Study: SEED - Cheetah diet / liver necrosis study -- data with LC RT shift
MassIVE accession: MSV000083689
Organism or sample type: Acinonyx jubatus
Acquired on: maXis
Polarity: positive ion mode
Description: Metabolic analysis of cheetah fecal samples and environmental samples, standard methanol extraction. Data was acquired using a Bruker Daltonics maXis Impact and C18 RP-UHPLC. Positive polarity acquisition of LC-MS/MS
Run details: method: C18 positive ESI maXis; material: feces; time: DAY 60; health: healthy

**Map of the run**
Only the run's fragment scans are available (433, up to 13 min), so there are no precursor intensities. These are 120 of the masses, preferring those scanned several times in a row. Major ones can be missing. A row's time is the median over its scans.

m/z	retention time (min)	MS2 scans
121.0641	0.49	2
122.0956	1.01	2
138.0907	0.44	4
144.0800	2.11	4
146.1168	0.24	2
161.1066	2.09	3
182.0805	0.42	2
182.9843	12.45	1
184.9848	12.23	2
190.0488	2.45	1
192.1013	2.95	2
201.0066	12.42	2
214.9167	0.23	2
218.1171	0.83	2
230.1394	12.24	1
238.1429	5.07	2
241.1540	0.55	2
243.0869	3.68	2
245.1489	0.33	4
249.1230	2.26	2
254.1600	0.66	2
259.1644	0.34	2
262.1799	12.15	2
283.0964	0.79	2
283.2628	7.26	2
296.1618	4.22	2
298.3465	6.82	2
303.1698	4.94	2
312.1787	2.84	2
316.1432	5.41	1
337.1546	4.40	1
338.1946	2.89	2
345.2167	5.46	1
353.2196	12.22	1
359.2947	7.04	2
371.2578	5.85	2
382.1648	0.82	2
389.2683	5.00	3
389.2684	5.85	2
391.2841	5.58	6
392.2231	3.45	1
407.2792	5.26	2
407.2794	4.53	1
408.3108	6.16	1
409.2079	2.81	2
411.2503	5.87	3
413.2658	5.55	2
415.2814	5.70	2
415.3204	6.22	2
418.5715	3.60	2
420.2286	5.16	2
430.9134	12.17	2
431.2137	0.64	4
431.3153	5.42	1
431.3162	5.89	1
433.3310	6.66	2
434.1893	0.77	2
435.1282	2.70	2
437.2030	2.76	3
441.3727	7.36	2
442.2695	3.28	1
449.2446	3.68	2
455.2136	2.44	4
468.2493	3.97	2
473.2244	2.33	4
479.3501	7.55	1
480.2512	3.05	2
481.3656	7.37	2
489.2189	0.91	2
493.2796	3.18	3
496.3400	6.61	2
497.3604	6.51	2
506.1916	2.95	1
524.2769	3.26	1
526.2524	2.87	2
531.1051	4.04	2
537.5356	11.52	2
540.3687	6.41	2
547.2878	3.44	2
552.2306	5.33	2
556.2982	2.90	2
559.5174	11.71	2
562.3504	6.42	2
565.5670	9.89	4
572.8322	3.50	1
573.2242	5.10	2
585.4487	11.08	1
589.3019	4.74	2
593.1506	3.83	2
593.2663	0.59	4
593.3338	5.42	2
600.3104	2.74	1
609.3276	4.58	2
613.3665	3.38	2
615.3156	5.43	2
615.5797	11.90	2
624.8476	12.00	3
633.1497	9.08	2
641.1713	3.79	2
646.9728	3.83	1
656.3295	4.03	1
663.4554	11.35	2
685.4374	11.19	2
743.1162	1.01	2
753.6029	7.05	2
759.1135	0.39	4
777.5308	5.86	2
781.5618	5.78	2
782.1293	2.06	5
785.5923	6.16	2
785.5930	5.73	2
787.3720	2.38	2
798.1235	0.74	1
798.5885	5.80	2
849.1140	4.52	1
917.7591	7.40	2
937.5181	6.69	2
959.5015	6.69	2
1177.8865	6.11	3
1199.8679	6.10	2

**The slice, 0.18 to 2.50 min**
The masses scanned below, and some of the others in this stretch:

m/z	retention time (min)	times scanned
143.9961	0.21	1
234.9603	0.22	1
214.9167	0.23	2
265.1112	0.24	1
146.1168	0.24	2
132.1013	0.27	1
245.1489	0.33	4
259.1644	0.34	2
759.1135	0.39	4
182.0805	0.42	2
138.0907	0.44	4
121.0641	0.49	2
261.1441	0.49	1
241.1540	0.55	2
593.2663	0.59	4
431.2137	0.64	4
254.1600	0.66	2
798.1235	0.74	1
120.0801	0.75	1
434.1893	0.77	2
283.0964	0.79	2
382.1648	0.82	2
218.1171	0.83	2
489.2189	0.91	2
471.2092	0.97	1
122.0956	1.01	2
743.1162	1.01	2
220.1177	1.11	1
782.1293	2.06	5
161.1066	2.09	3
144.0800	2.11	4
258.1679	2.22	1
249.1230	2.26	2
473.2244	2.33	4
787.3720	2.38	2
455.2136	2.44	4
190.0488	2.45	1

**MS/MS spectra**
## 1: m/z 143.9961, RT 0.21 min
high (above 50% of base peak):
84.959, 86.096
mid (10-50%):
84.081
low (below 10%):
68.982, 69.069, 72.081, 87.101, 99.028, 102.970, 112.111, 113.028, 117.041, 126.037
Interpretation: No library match. No formula scored well.

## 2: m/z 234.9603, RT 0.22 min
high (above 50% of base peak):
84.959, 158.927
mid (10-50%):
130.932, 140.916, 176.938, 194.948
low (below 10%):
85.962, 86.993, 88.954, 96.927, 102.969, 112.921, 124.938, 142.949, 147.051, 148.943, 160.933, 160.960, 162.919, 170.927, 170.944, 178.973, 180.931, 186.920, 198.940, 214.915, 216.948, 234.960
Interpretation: Reads as inorganic or metal-containing ion.

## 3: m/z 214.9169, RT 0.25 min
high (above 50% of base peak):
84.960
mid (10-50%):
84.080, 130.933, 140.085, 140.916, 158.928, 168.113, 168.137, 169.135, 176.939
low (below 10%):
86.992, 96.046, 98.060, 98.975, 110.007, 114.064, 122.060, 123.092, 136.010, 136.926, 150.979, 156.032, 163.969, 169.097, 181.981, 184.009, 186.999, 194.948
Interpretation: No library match. No formula scored well. Precursor loses C2H2O3 to 140.916.

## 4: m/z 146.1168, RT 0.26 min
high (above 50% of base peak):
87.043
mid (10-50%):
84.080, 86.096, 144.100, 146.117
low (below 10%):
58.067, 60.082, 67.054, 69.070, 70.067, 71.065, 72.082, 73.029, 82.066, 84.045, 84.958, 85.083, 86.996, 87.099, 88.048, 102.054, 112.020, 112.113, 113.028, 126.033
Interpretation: [M]+ of C7H16NO2; best candidate, uncertain: Acetylcholine, CC(=O)OCC[N+](C)(C)C.
Chance of each structure for C7H16NO2 [M]+: Acetylcholine, CC(=O)OCC[N+](C)(C)C: 56%; Deoxycarnitine, C[N+](C)(C)CCCC(=O)O: 9%; something else: 35%
Peak formulas, by exact mass: 146.117: precursor; 87.043: C4H7O2+ (C3H9N lost); 86.096: C5H12N+ (C2H4O2 lost); 84.080: C5H10N+ (C2H6O2 lost)

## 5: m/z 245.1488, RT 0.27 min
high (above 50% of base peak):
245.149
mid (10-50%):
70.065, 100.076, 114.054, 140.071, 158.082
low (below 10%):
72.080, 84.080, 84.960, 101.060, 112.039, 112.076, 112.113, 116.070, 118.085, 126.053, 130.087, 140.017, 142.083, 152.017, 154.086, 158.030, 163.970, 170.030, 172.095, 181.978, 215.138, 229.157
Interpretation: Best ion formula, uncertain: C11H21N2O4+. A better scan would help confirm this.

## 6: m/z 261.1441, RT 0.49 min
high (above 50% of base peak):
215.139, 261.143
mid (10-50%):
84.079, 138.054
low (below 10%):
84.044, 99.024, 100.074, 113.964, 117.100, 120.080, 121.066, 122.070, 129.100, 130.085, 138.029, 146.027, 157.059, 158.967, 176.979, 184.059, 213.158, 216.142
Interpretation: C11H21N2O5+; most likely C11H20N2O5 as [M+H]+. No structure assigned. Likely class: Carboxylic acids and derivatives. A better scan would help confirm this.
Peak formulas, by exact mass: 261.143: precursor; 215.139: C10H19N2O3+ (CH2O2 lost); 138.054: C7H8NO2+; 130.085: C6H12NO2+; 120.080: C8H10N+

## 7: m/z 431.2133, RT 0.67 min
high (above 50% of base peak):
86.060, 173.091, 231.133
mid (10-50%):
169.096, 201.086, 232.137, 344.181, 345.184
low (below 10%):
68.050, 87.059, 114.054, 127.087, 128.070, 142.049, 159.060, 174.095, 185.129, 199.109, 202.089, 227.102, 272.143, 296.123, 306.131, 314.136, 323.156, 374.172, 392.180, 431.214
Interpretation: C18H31N4O8+; most likely C18H30N4O8 as [M+H]+. No structure assigned.
Chance of each structure for C18H30N4O8 [M+H]+: CC(C)C(NC(=O)C1CC(O)CN1C(=O)C1CC(O)CN1C(=O)C(N)CO)C(=O)O (in silico): 20%; something else: 80%
Peak formulas, by exact mass: 431.214: precursor; 344.181: C15H26N3O6+ (C3H5NO2 lost); 231.133: C10H19N2O4+; 227.102: C10H15N2O4+; 201.086: C8H13N2O4+; 185.129: C9H17N2O2+; 173.091: C7H13N2O3+; 169.096: C8H13N2O2+; 142.049: C6H8NO3+; 114.054: C5H8NO2+; 86.060: C4H8NO+

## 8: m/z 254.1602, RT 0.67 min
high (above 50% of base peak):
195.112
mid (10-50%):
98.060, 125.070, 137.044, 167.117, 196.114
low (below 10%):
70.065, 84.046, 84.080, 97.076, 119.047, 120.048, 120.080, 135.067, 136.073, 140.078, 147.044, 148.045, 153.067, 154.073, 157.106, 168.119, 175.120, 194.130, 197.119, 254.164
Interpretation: Tentatively Verpacamide A, NC(N)=NCCCC1NC(=O)C2CCCN2C1=O or a related isomer (C11H19N5O2, [M+H]+). Likely class: Carboxylic acids and derivatives.
Chance of each structure for C11H19N5O2 [M+H]+: Verpacamide A, NC(N)=NCCCC1NC(=O)C2CCCN2C1=O: 41%; something else: 59%
Peak formulas, by exact mass: 195.112: C10H15N2O2+ (CH5N3 lost); 167.117: C9H15N2O+ (C2H5N3O lost); 125.070: C6H9N2O+; 120.080: C8H10N+; 98.060: C5H8NO+

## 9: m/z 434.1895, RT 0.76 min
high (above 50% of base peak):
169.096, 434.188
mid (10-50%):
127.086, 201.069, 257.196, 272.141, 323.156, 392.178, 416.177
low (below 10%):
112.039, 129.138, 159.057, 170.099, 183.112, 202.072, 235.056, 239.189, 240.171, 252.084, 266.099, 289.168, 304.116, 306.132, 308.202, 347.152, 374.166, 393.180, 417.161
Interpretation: C17H32N5O4S2+; most likely C17H31N5O4S2 as [M+H]+. No structure assigned. A better scan would help confirm this.
Peak formulas, by exact mass: 434.188: precursor; 417.161: C17H29N4O4S2+ (NH3 lost); 416.177: C17H30N5O3S2+ (H2O lost); 374.166: C15H28N5O2S2+ (C2H4O2 lost); 347.152: C17H23N4O2S+; 323.156: C12H27N4O2S2+; 289.168: C12H25N4O2S+; 272.141: C12H22N3O2S+; 266.099: C9H20N3O2S2+; 257.196: C12H25N4O2+; 183.112: C9H15N2O2+; 169.096: C8H13N2O2+; 129.138: C7H17N2+; 127.086: C6H11N2O+; 112.039: C5H6NO2+

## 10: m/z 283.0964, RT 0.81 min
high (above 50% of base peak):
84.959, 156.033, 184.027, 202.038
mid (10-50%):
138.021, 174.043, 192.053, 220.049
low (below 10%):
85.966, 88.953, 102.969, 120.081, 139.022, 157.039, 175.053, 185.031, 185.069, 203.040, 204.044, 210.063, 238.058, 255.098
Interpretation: Likely calcium adduct ion: CaC11H19N2O4+.

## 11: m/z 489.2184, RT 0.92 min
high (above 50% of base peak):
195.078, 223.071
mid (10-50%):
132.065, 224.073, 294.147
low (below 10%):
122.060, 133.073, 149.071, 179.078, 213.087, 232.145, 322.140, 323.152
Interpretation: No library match. No formula scored well. By mass alone: 132.065 C5H10NO3+, 122.060 C7H8NO+.

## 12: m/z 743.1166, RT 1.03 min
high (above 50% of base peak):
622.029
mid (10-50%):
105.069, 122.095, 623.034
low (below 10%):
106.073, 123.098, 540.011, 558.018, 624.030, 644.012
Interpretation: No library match. No formula scored well. By mass alone: 122.095 C8H12N+, 105.069 C8H9+.

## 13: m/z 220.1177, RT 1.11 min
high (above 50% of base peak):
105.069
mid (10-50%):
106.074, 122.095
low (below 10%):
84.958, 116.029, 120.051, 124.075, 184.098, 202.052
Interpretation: Likely pantothenic acid, CC(C)(CO)C(O)C(=O)NCCC(=O)O (C9H17NO5, [M+H]+). A better scan would help confirm this.
Chance of each structure for C9H17NO5 [M+H]+: pantothenic acid, CC(C)(CO)C(O)C(=O)NCCC(=O)O: 73%; something else: 27%
Peak formulas, by exact mass: 124.075: C7H10NO+; 122.095: C8H12N+; 105.069: C8H9+

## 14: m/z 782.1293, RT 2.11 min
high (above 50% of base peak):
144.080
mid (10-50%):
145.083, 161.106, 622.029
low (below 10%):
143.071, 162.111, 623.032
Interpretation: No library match. No formula scored well. By mass alone: 161.106 C10H13N2+, 144.080 C10H10N+.

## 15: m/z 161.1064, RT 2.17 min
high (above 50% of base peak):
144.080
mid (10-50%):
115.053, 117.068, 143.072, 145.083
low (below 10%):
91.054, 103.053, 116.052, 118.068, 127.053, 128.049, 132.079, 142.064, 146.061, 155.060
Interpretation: Likely Tryptamine, NCCc1c[nH]c2ccccc12 (C10H12N2, [M+H]+). Likely class: Indoles and derivatives.
Chance of each structure for C10H12N2 [M+H]+: Tryptamine, NCCc1c[nH]c2ccccc12: 83%; something else: 17%
Peak formulas, by exact mass: 144.080: C10H10N+ (NH3 lost); 143.072: C10H9N+•; 115.053: C9H7+ (CH6N2 lost); 103.053: C8H7+ (C2H6N2 lost); 91.054: C7H7+ (C3H6N2 lost)

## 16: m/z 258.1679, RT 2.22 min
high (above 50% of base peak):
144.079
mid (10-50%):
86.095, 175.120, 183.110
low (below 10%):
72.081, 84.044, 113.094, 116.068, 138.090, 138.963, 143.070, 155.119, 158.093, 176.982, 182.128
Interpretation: Best ion formula, uncertain: C13H24NO4+. This spectrum alone may not be enough to confirm it.
Chance of each structure for C13H23NO4 [M+H]+: 4-oxo-4-(2,2,6,6-tetramethylpiperidin-4-yl)oxybutanoic acid, CC1(C)CC(OC(=O)CCC(=O)O)CC(C)(C)N1: 22%; something else: 78%
Peak formulas, by exact mass: 144.079: C10H10N+; 143.070: C7H11O3+; 138.090: C8H12NO+; 84.044: C4H6NO+; 72.081: C4H10N+

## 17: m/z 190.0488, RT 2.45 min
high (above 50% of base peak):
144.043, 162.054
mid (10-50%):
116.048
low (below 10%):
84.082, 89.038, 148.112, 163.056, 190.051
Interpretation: Likely Kynurenic acid, O=C(O)c1cc(=O)c2ccccc2[nH]1 (C10H7NO3, [M+H]+). Likely class: Quinolines and derivatives.
Chance of each structure for C10H7NO3 [M+H]+: Kynurenic acid, O=C(O)c1cc(=O)c2ccccc2[nH]1: 78%; 8-hydroxy-2-quinolinecarboxylic acid, O=C(O)c1ccc2cccc(O)c2n1: 5%; something else: 17%
Peak formulas, by exact mass: 190.051: precursor; 162.054: C9H8NO2+ (CO lost); 144.043: C9H6NO+ (CH2O2 lost); 116.048: C8H6N+ (C2H2O3 lost); 89.038: C7H5+

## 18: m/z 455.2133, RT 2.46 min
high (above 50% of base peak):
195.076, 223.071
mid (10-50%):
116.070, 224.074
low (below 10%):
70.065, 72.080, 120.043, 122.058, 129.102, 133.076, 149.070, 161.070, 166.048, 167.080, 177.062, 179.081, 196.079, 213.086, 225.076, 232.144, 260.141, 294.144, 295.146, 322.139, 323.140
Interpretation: Best ion formula, uncertain: C20H31N4O8+. Another ion of the same compound would help confirm this.
Peak formulas, by exact mass: 322.139: C15H20N3O5+; 294.144: C14H20N3O4+; 223.071: C10H11N2O4+; 195.076: C9H11N2O3+; 116.070: C5H10NO2+

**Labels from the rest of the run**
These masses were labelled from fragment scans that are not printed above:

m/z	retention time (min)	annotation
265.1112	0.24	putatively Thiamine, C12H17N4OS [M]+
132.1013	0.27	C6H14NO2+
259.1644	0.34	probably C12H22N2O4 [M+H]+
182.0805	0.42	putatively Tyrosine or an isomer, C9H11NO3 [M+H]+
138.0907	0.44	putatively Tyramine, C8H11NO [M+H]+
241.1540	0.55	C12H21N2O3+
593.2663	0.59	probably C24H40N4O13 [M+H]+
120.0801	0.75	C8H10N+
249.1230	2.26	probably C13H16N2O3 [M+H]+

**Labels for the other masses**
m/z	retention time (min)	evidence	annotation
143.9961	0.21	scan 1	unassigned
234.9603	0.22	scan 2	probably an inorganic or metal-containing ion
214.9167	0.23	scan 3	unassigned
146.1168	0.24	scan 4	tentatively Acetylcholine, C7H16NO2 [M]+
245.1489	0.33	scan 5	tentatively C11H21N2O4+
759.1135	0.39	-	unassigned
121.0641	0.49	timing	probably [M+H-NH3]+ of the molecule that gives 138.0907 (putatively Tyramine)
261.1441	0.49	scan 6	probably C11H20N2O5 [M+H]+
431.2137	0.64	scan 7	probably C18H30N4O8 [M+H]+
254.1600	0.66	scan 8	tentatively Verpacamide A or an isomer, C11H19N5O2 [M+H]+
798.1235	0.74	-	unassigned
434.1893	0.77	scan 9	probably C17H31N5O4S2 [M+H]+
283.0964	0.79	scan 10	probably a calcium adduct ion
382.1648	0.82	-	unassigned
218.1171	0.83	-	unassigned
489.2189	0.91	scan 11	unassigned
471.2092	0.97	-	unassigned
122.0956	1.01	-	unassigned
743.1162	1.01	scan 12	unassigned
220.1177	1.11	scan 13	likely pantothenic acid, C9H17NO5 [M+H]+
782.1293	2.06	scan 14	unassigned
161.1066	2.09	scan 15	likely Tryptamine, C10H12N2 [M+H]+
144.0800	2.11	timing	probably [M+H-NH3]+ of the molecule that gives 161.1066 (likely Tryptamine)
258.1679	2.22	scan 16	tentatively C13H24NO4+
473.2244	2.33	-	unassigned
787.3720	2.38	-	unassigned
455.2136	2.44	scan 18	tentatively C20H31N4O8+
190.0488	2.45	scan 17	likely Kynurenic acid, C10H7NO3 [M+H]+

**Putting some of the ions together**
- At 0.44 min, 2 masses probably come from one molecule, putatively Tyramine (C8H11NO): 138.0907 [M+H]+ and 121.0641 [M+H-NH3]+.
- At 2.09 min, 2 masses probably come from one molecule, likely Tryptamine (C10H12N2): 161.1066 [M+H]+ and 144.0800 [M+H-NH3]+.